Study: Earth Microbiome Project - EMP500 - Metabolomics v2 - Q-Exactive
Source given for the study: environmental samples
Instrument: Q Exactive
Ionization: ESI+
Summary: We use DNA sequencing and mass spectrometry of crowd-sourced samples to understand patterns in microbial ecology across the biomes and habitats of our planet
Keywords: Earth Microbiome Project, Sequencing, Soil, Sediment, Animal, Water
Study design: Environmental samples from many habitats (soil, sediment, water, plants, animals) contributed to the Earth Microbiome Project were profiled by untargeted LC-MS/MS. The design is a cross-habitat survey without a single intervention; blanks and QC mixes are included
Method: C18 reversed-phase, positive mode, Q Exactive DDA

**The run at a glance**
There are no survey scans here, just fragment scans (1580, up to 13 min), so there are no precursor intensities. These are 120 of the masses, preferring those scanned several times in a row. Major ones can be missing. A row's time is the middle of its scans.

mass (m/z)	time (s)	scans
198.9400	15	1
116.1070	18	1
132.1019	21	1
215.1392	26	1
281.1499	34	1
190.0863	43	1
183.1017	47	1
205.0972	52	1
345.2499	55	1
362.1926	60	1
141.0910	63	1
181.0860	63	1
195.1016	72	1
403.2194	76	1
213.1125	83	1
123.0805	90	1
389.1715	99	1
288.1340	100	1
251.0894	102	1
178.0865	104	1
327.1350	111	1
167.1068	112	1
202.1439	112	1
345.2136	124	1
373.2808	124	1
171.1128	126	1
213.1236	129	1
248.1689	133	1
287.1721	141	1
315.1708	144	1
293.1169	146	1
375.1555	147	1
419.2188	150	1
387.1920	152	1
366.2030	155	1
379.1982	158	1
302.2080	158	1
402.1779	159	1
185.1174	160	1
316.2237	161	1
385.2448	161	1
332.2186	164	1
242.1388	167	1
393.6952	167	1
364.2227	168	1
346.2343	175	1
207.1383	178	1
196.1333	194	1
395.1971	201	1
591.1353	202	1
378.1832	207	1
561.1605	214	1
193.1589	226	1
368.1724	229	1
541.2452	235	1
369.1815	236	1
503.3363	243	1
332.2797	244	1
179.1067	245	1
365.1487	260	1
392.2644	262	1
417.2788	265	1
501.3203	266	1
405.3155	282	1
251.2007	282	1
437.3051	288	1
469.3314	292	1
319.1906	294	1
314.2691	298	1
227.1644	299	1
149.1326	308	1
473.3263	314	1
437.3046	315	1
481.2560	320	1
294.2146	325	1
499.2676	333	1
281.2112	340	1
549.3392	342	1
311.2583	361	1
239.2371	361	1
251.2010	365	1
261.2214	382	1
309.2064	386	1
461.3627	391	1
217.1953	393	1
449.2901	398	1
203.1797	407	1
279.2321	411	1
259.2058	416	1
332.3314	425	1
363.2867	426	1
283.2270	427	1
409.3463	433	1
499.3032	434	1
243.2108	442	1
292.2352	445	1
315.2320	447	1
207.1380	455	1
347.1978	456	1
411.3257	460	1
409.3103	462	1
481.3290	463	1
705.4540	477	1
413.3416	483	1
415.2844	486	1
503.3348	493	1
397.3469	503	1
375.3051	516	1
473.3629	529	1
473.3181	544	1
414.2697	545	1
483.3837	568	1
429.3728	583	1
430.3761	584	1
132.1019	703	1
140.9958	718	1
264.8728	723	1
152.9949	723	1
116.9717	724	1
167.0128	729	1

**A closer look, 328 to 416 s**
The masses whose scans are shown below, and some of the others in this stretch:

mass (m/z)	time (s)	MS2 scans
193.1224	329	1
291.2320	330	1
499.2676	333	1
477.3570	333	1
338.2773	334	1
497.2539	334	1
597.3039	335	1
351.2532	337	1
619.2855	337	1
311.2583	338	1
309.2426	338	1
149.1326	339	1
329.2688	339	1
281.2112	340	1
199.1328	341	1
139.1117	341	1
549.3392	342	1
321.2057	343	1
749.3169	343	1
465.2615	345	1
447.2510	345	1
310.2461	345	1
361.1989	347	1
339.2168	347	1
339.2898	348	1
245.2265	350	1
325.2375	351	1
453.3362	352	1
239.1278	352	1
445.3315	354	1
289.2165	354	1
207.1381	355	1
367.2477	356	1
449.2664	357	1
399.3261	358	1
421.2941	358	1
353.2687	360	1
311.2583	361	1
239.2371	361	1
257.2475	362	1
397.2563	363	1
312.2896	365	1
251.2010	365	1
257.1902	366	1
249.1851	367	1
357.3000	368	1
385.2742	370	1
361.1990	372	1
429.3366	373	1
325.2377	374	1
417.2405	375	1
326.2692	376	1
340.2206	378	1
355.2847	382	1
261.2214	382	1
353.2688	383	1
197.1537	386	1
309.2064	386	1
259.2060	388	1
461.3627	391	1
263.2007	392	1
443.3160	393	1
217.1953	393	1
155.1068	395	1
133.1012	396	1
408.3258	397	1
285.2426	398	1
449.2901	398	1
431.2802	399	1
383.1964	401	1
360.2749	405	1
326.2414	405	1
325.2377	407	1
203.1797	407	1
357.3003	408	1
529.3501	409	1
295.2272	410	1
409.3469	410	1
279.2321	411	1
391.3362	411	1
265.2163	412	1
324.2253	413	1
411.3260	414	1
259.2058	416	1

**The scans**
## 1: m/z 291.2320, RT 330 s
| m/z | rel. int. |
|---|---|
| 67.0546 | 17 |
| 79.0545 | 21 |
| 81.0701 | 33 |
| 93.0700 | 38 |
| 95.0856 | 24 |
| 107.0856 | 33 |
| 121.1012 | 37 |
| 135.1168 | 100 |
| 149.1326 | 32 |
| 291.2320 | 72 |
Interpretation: Level 3: related to FA 18:4 ethyl ester, with -CH2 (-14.0157 Da). (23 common, 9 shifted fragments) So [M+H]+ of C19H30O2. Most simply one CH2 fewer (demethylated form or lower homolog), position undetermined. The scaffold is a hypothesis.
Peak assignments: 67.0546 C5H7+; 79.0545 C6H7+; 81.0701 C6H9+; 93.0700 C7H9+; 95.0856 C7H11+; 107.0856 C8H11+; 149.1326 C11H17+; 291.2320 C19H31O2+ precursor

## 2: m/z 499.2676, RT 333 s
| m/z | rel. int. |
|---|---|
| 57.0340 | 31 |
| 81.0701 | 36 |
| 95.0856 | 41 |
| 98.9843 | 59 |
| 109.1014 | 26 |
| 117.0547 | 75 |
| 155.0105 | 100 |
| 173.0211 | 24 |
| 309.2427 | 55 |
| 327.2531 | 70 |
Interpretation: C22H44O10P+; most likely C22H43O10P as [M+H]+. No structure assigned.
Peak assignments: 57.0340 C3H5O+; 81.0701 C6H9+; 95.0856 C7H11+; 98.9843 H4O4P+; 109.1014 C8H13+; 117.0547 C5H9O3+; 155.0105 C3H8O5P+; 173.0211 C3H10O6P+; 309.2427 C19H33O3+; 327.2531 C19H35O4+

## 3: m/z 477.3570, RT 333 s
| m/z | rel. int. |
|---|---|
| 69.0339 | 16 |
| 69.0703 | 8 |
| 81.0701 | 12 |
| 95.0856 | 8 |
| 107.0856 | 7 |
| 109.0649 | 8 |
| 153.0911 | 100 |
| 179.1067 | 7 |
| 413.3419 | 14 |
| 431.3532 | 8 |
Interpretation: Ion formula C29H49O5+; adduct and structure open.
Peak assignments: 69.0339 C4H5O+; 69.0703 C5H9+; 81.0701 C6H9+; 95.0856 C7H11+; 107.0856 C8H11+; 109.0649 C7H9O+; 153.0911 C9H13O2+; 179.1067 C11H15O2+; 413.3419 C28H45O2+ loss of CH2O2 + H2O; 431.3532 C28H47O3+ loss of CH2O2

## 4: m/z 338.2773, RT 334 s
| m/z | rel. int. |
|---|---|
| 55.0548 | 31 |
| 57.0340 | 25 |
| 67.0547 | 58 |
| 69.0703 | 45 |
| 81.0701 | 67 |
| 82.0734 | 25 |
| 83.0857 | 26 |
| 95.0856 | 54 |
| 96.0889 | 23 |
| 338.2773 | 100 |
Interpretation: A weak lead: MG 18:2, C21H38O4, [M+H-H2O]+. The selected precursor is its M+1 isotope peak.

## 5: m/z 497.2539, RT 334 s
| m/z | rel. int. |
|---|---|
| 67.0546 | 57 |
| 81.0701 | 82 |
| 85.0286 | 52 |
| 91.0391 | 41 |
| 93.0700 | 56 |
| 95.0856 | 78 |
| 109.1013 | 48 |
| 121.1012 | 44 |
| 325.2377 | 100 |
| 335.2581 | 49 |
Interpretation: Ion formula probably C29H37O7+.
Peak assignments: 67.0546 C5H7+; 81.0701 C6H9+; 85.0286 C4H5O2+; 91.0391 C3H7O3+; 93.0700 C7H9+; 95.0856 C7H11+; 109.1013 C8H13+

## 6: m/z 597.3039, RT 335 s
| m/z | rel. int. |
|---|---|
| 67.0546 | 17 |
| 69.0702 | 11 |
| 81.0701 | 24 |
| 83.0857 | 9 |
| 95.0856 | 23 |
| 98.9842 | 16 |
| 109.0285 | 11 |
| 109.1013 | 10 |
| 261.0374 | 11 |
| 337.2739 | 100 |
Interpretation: A weak lead: LPI 18:2, C27H49O12P, [M+H]+.
Peak assignments: 67.0546 C5H7+; 69.0702 C5H9+; 81.0701 C6H9+; 83.0857 C6H11+; 95.0856 C7H11+; 98.9842 H4O4P+; 109.0285 C6H5O2+; 109.1013 C8H13+; 261.0374 C6H14O9P+; 337.2739 C21H37O3+

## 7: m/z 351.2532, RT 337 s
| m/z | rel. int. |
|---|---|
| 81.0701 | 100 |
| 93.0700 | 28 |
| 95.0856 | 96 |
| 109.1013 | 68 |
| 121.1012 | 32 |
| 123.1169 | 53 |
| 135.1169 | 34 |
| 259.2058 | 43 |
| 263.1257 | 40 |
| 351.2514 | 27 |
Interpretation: A weak lead: MG 18:3;O, C21H36O5, [M+H-H2O]+.
Peak assignments: 81.0701 C6H9+; 93.0700 C7H9+; 95.0856 C7H11+; 109.1013 C8H13+; 123.1169 C9H15+; 259.2058 C18H27O+ loss of C3H8O3; 351.2514 C21H35O4+ precursor

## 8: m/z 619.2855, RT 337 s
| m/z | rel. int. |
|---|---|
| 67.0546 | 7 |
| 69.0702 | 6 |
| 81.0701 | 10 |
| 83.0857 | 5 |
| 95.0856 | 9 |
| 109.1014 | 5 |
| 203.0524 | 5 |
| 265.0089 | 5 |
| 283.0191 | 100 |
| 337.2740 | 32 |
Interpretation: Elutes with scan 6, and together they fit one molecule, C27H49O12P, as [M+H]+ there and [M+Na]+ here. [M+Na]+ of LPI 18:2, C27H49O12P.
Peak assignments: 67.0546 C5H7+; 69.0702 C5H9+; 81.0701 C6H9+; 83.0857 C6H11+; 95.0856 C7H11+; 109.1014 C8H13+; 203.0524 C6H12NaO6+; 265.0089 C6H11NaO8P+; 283.0191 C6H13NaO9P+; 337.2740 C21H37O3+

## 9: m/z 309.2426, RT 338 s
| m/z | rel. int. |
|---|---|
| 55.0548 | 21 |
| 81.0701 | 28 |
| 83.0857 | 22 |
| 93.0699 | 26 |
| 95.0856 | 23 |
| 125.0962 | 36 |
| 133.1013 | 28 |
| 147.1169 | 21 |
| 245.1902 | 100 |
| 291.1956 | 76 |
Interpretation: A weak lead: FA 17:3;O ethyl ester, C19H32O3, [M+H]+.
Peak assignments: 55.0548 C4H7+; 81.0701 C6H9+; 83.0857 C6H11+; 93.0699 C7H9+; 95.0856 C7H11+; 125.0962 C8H13O+; 245.1902 C17H25O+

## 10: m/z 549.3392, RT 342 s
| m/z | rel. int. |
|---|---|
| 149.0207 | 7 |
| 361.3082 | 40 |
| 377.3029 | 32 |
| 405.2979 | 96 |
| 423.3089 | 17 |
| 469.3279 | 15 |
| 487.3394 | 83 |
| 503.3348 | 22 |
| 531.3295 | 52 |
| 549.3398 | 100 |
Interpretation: C29H50NaO8+; most likely C29H50O8 as [M+Na]+. No structure assigned.
Peak assignments: 149.0207 C6H6NaO3+; 361.3082 C22H42NaO2+; 377.3029 C22H42NaO3+; 405.2979 C23H42NaO4+; 423.3089 C23H44NaO5+; 469.3279 C28H46NaO4+ loss of CH4O4; 487.3394 C28H48NaO5+ loss of CH2O3; 503.3348 C28H48NaO6+ loss of CH2O2; 531.3295 C29H48NaO7+ loss of H2O; 549.3398 C29H50NaO8+ precursor

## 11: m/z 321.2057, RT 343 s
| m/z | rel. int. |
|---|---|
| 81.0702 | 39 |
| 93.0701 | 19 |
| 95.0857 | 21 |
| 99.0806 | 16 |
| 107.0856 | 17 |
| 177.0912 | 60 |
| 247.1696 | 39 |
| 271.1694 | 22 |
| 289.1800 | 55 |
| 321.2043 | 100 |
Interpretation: Mass differences fit CH4O to 289.1800. Candidate ion formulas, none certain: C19H29O4+, score 0.71. Top candidate: [M+H]+ of C19H28O4. If C19H29O4+: assigned product ions: 289.1800 C18H25O3+, 271.1694 C18H23O2+, 247.1696 C16H23O2+, 177.0912 C11H13O2+, 107.0856 C8H11+, 99.0806 C6H11O+, 95.0857 C7H11+, 93.0701 C7H9+, 81.0702 C6H9+. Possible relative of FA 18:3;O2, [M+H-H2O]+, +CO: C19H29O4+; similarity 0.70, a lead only.

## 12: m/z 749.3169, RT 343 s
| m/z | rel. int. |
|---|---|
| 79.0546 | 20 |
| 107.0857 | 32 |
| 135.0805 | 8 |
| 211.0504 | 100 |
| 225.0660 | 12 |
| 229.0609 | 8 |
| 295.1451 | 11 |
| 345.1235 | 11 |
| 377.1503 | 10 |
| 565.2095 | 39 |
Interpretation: By mass alone: 135.0805 C9H11O+, 107.0857 C8H11+, 79.0546 C6H7+.

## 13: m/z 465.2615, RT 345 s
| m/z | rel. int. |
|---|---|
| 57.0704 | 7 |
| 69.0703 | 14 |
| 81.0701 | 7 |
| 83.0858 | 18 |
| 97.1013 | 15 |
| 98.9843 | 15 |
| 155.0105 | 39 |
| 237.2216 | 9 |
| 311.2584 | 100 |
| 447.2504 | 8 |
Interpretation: A weak lead: LPG 16:1, C22H43O9P, [M+H-H2O]+.
Peak assignments: 57.0704 C4H9+; 69.0703 C5H9+; 81.0701 C6H9+; 83.0858 C6H11+; 97.1013 C7H13+; 98.9843 H4O4P+; 155.0105 C3H8O5P+; 237.2216 C16H29O+; 311.2584 C19H35O3+; 447.2504 C22H40O7P+ loss of H2O

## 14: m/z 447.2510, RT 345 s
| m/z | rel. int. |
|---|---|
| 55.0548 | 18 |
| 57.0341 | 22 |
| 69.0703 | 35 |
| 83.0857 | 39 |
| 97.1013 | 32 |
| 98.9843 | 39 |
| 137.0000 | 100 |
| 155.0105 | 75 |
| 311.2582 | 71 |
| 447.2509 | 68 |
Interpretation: Appears at about the same time as scan 13, and the two masses fit one molecule, C22H43O9P, as [M+H-H2O]+ there and [M+H-2H2O]+ here. So this ion is probably C22H40O7P+.
Peak assignments: 55.0548 C4H7+; 57.0341 C3H5O+; 69.0703 C5H9+; 83.0857 C6H11+; 97.1013 C7H13+; 98.9843 H4O4P+; 137.0000 C3H6O4P+; 155.0105 C3H8O5P+; 311.2582 C19H35O3+; 447.2509 C22H40O7P+ precursor

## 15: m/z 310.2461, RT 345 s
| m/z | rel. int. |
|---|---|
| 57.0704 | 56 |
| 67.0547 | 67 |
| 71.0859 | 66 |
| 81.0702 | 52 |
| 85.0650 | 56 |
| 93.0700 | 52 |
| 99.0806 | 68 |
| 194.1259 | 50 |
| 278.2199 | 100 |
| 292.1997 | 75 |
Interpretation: Ion formula C19H33O3+; adduct and structure open. The selected precursor is its M+1 isotope peak.

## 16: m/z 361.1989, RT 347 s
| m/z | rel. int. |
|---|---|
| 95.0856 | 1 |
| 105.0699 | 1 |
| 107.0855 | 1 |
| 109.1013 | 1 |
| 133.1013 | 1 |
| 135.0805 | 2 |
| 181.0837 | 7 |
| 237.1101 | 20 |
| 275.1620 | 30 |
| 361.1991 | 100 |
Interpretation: C19H30NaO5+; most likely C19H30O5 as [M+Na]+. No structure assigned.
Peak assignments: 107.0855 C8H11+; 135.0805 C9H11O+; 181.0837 C8H14NaO3+; 237.1101 C11H18NaO4+; 275.1620 C15H24NaO3+ loss of C4H6O2; 361.1991 C19H30NaO5+ precursor

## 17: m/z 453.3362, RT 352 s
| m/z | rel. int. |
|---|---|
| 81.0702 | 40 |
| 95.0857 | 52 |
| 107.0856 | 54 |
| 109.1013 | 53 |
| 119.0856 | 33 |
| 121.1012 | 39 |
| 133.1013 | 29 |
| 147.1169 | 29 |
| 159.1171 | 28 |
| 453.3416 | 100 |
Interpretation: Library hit: enoxolone; C30H46O4; [M+H-H2O]+; CC1(C(=O)O)CCC2(C)CCC3(C)C(=CC(=O)C4C5(C)CCC(O)C(C)(C)C5CCC43C)C2C1. Compound class: Prenol lipids.
Peak assignments: 81.0702 C6H9+; 95.0857 C7H11+; 107.0856 C8H11+; 109.1013 C8H13+; 119.0856 C9H11+; 159.1171 C12H15+; 453.3416 C30H45O3+ precursor

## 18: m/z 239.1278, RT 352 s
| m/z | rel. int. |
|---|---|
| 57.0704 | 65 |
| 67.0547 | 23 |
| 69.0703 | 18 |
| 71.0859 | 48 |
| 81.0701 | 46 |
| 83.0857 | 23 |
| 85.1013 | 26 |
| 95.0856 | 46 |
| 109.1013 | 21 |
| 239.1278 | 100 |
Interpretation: C13H19O4+; most likely C13H18O4 as [M+H]+. No structure assigned.
Peak assignments: 57.0704 C4H9+; 67.0547 C5H7+; 69.0703 C5H9+; 71.0859 C5H11+; 81.0701 C6H9+; 83.0857 C6H11+; 85.1013 C6H13+; 95.0856 C7H11+; 109.1013 C8H13+; 239.1278 C13H19O4+ precursor

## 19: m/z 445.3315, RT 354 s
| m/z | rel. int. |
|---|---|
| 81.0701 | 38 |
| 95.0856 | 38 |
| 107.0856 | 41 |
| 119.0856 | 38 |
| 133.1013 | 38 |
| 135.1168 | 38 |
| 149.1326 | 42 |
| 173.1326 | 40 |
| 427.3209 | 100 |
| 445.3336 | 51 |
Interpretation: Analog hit: Deoxycholic acid | CC(CCC(=O)O)C1CCC2C3CCC4CC(O)CCC4(C)C3CC(O)C12C | [M+H-H2O]+ | delta +70.0419 | +C4H6O. 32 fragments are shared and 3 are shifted. Ion formula C28H45O4+. The formula is firmer than the structure.
Peak assignments: 81.0701 C6H9+; 95.0856 C7H11+; 107.0856 C8H11+; 119.0856 C9H11+; 149.1326 C11H17+; 173.1326 C13H17+; 427.3209 C28H43O3+ loss of H2O; 445.3336 C28H45O4+ precursor

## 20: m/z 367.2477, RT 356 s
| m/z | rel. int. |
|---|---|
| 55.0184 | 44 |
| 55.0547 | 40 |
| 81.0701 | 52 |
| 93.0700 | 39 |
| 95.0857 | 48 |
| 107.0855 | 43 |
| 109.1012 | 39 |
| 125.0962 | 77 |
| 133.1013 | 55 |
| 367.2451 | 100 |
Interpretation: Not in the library, but it fragments like Sterebin A (CC(=O)C=CC1C(C)(O)C(O)C(O)C2C(C)(C)CCCC21C) offset by +56.0262 = +C3H4O. 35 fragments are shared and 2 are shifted. That gives C21H34O5 ([M+H]+). Treat the relationship as a lead only.
Peak assignments: 55.0184 C3H3O+; 55.0547 C4H7+; 81.0701 C6H9+; 93.0700 C7H9+; 95.0857 C7H11+; 107.0855 C8H11+; 109.1012 C8H13+; 125.0962 C8H13O+; 367.2451 C21H35O5+ precursor

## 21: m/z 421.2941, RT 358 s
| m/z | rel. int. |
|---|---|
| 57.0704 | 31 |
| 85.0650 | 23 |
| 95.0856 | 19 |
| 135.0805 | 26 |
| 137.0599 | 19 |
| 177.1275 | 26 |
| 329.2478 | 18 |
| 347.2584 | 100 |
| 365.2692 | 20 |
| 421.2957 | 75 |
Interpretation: Ion formula C25H41O5+; adduct and structure open.
Peak assignments: 57.0704 C4H9+; 85.0650 C5H9O+; 95.0856 C7H11+; 135.0805 C9H11O+; 137.0599 C8H9O2+; 177.1275 C12H17O+; 329.2478 C22H33O2+ loss of C3H8O3; 347.2584 C22H35O3+ loss of C3H6O2; 365.2692 C22H37O4+ loss of C3H4O; 421.2957 C25H41O5+ precursor

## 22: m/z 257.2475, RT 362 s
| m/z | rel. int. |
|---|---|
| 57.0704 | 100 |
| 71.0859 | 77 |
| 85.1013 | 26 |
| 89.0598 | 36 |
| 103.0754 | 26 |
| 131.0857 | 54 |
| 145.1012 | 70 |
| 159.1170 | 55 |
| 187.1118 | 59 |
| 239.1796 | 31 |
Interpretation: Ion formula C16H33O2+; adduct and structure open.

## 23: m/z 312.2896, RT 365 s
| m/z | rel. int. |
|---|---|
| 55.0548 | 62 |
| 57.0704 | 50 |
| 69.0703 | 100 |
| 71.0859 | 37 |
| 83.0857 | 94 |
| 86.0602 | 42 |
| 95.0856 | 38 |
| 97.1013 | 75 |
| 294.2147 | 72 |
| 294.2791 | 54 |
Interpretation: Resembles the [M+H-H2O]+ spectrum of 3-hydroxystearic acid (CCCCCCCCCCCCCCCC(O)CC(=O)O, m/z 283.2632); the precursor differs by +CH3N. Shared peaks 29, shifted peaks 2. Ion formula C19H38NO2+. The link is tentative.
Peak assignments: 55.0548 C4H7+; 57.0704 C4H9+; 69.0703 C5H9+; 71.0859 C5H11+; 83.0857 C6H11+; 86.0602 C4H8NO+; 95.0856 C7H11+; 97.1013 C7H13+; 294.2791 C19H36NO+ loss of H2O

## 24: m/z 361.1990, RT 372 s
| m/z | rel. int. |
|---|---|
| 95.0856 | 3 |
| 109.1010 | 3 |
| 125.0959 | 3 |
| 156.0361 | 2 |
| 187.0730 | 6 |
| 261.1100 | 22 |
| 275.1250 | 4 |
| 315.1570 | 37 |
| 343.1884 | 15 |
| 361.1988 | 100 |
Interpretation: C19H30NaO5+; most likely C19H30O5 as [M+Na]+. No structure assigned.
Peak assignments: 95.0856 C7H11+; 109.1010 C8H13+; 125.0959 C8H13O+; 187.0730 C10H12NaO2+; 261.1100 C13H18NaO4+; 275.1250 C14H20NaO4+ loss of C5H10O; 315.1570 C17H24NaO4+ loss of C2H6O; 343.1884 C19H28NaO4+ loss of H2O; 361.1988 C19H30NaO5+ precursor

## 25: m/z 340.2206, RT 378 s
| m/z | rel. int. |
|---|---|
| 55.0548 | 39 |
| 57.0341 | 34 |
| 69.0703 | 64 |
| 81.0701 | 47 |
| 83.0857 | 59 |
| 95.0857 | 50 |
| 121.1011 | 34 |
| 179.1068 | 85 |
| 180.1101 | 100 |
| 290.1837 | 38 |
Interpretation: Ion formula probably C19H31O5+. The selected precursor is its M+1 isotope peak.

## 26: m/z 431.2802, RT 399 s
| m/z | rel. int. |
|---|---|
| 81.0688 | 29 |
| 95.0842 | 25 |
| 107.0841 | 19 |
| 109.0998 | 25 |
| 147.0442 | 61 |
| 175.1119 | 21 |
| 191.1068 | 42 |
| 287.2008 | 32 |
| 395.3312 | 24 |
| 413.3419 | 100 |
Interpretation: Ion formula probably C26H39O5+. This scan alone may not settle the call.

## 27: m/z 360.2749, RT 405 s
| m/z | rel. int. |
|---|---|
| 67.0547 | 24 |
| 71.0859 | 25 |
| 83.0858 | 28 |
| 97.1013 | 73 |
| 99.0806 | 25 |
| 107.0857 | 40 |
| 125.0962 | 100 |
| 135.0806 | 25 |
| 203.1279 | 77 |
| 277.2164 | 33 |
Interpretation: C19H38NO5+; most likely C19H34O5 as [M+NH4]+. No structure assigned.
Structure candidates for C19H34O5 [M+NH4]+, most likely first: 10-nonanoyloxy-10-oxodecanoic acid, CCCCCCCCC(=O)OC(=O)CCCCCCCCC(=O)O (0.08); 9-decanoyloxy-9-oxononanoic acid, CCCCCCCCCC(=O)OC(=O)CCCCCCCC(=O)O (0.04); not listed (0.88)
Peak assignments: 67.0547 C5H7+; 71.0859 C5H11+; 83.0858 C6H11+; 97.1013 C7H13+; 99.0806 C6H11O+; 107.0857 C8H11+; 125.0962 C8H13O+; 135.0806 C9H11O+; 203.1279 C10H19O4+; 277.2164 C18H29O2+

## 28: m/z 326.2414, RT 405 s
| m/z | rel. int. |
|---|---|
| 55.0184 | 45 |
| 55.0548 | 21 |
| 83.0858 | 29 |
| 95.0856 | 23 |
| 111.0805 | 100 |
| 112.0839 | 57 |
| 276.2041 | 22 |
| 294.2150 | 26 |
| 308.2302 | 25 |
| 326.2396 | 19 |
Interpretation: Ion formula probably C19H33O4+. The selected precursor is its M+1 isotope peak.

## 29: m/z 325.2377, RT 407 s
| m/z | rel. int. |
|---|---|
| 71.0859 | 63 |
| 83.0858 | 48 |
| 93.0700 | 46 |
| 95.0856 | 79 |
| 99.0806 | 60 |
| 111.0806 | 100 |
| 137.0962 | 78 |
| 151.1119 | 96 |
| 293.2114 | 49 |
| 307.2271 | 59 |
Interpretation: A weak lead: FA 18:3;O2 methyl ester, C19H32O4, [M+H]+.
Peak assignments: 71.0859 C5H11+; 83.0858 C6H11+; 93.0700 C7H9+; 95.0856 C7H11+; 99.0806 C6H11O+; 111.0806 C7H11O+; 137.0962 C9H13O+; 151.1119 C10H15O+; 293.2114 C18H29O3+ loss of CH4O; 307.2271 C19H31O3+ loss of H2O

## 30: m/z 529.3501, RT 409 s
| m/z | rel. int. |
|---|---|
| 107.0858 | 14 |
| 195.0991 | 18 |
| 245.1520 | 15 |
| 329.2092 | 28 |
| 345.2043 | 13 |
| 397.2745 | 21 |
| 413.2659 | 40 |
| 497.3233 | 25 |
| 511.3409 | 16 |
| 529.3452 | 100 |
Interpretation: Mass differences fit CH4O to 497.3233. By mass alone: 107.0858 C8H11+. Candidate ion formulas, none certain: C30H50NaO6+, score 0.40.

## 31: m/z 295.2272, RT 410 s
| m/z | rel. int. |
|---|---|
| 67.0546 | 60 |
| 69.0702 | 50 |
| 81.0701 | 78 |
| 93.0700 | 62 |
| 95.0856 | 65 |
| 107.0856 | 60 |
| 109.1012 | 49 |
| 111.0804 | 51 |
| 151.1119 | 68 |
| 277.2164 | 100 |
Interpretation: C18H31O3+; most likely C18H30O3 as [M+H]+. No structure assigned. Class: Fatty Acyls.
Peak assignments: 67.0546 C5H7+; 69.0702 C5H9+; 81.0701 C6H9+; 93.0700 C7H9+; 95.0856 C7H11+; 107.0856 C8H11+; 109.1012 C8H13+; 111.0804 C7H11O+; 151.1119 C10H15O+; 277.2164 C18H29O2+ loss of H2O

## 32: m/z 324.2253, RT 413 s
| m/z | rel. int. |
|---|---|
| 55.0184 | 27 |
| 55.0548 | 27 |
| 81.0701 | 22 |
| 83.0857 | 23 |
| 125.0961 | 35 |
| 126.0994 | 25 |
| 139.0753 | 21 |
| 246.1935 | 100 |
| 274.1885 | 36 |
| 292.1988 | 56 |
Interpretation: Ion formula C19H31O4+; adduct and structure open. The selected precursor is its M+1 isotope peak.

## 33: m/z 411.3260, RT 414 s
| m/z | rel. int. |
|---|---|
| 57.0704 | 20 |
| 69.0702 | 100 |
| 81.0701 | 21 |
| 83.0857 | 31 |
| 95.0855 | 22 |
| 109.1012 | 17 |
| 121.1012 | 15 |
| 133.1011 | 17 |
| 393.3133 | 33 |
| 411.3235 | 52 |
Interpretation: By mass alone: 109.1012 C8H13+, 95.0855 C7H11+, 83.0857 C6H11+, 81.0701 C6H9+, 69.0702 C5H9+, 57.0704 C4H9+.

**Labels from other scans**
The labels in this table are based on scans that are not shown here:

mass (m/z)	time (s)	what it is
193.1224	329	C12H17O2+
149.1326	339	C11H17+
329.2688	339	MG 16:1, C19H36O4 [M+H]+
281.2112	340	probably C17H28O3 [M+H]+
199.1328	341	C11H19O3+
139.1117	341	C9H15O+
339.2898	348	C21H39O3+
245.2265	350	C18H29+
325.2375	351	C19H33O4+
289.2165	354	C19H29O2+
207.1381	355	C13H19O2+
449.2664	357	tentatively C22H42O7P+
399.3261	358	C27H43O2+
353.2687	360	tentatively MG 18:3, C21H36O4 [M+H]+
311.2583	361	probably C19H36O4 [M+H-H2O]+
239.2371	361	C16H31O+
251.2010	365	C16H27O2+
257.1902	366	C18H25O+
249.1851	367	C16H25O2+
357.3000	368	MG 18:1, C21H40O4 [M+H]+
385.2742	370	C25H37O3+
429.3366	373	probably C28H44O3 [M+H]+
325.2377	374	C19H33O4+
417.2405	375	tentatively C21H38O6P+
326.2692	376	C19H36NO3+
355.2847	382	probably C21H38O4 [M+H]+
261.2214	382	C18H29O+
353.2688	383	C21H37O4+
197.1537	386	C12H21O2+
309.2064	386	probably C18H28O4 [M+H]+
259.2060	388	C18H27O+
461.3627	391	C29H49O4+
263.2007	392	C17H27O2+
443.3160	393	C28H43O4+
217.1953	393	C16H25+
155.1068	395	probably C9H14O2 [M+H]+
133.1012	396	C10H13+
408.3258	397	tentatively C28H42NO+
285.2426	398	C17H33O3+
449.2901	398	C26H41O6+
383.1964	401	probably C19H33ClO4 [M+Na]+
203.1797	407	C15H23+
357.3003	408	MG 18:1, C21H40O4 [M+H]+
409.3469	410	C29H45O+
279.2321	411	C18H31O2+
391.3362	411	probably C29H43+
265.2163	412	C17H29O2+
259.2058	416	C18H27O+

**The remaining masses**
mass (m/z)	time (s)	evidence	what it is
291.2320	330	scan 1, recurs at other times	probably C19H30O2 [M+H]+ (perhaps background, or a peak's tail)
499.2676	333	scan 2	probably C22H43O10P [M+H]+
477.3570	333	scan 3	C29H49O5+
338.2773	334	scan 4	perhaps an isotope peak of C21H37O3+
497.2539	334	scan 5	tentatively C29H37O7+
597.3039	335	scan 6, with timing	probably [M+H]+ of the molecule that gives 619.2855 (LPI 18:2)
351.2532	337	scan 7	tentatively MG 18:3;O, C21H36O5 [M+H-H2O]+
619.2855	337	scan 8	LPI 18:2, C27H49O12P [M+Na]+
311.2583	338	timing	probably [M+H-H2O]+ of the molecule that gives 329.2688 (MG 16:1)
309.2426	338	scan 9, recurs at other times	tentatively FA 17:3;O ethyl ester, C19H32O3 [M+H]+ (perhaps background, or a peak's tail)
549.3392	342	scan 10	probably C29H50O8 [M+Na]+
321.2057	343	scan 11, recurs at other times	unassigned (perhaps background, or a peak's tail)
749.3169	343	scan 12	unassigned
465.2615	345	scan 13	tentatively LPG 16:1, C22H43O9P [M+H-H2O]+
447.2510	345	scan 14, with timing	probably [M+H-2H2O]+ of the molecule that gives 465.2615 (tentatively LPG 16:1)
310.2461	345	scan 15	perhaps an isotope peak of C19H33O3+
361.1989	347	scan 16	probably C19H30O5 [M+Na]+
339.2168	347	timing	probably [M+H]+ of the molecule that gives 361.1989 (C19H30O5)
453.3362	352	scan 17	putatively enoxolone, C30H46O4 [M+H-H2O]+
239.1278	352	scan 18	probably C13H18O4 [M+H]+
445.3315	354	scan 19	C28H45O4+
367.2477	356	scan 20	probably C21H34O5 [M+H]+
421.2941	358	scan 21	C25H41O5+
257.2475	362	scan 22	probably C16H33O2+
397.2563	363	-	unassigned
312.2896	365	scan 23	C19H38NO2+
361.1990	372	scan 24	probably C19H30O5 [M+Na]+
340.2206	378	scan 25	perhaps an isotope peak of C19H31O5+
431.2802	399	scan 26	tentatively C26H39O5+
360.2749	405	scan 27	probably C19H34O5 [M+NH4]+
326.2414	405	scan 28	perhaps an isotope peak of C19H33O4+
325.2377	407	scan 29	tentatively FA 18:3;O2 methyl ester, C19H32O4 [M+H]+
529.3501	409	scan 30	unassigned
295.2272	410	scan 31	probably C18H30O3 [M+H]+
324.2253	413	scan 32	perhaps an isotope peak of C19H31O4+
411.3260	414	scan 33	unassigned

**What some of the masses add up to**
- At 337 s, 2 masses probably come from one molecule, LPI 18:2 (C27H49O12P): 619.2855 [M+Na]+ and 597.3039 [M+H]+.
- At 339 s, 2 masses probably come from one molecule, MG 16:1 (C19H36O4): 329.2688 [M+H]+ and 311.2583 [M+H-H2O]+.
- At 345 s, 2 masses probably come from one molecule, tentatively LPG 16:1 (C22H43O9P): 465.2615 [M+H-H2O]+ and 447.2510 [M+H-2H2O]+.
- At 347 s, 2 masses probably come from one molecule, C19H30O5: 361.1989 [M+Na]+ and 339.2168 [M+H]+.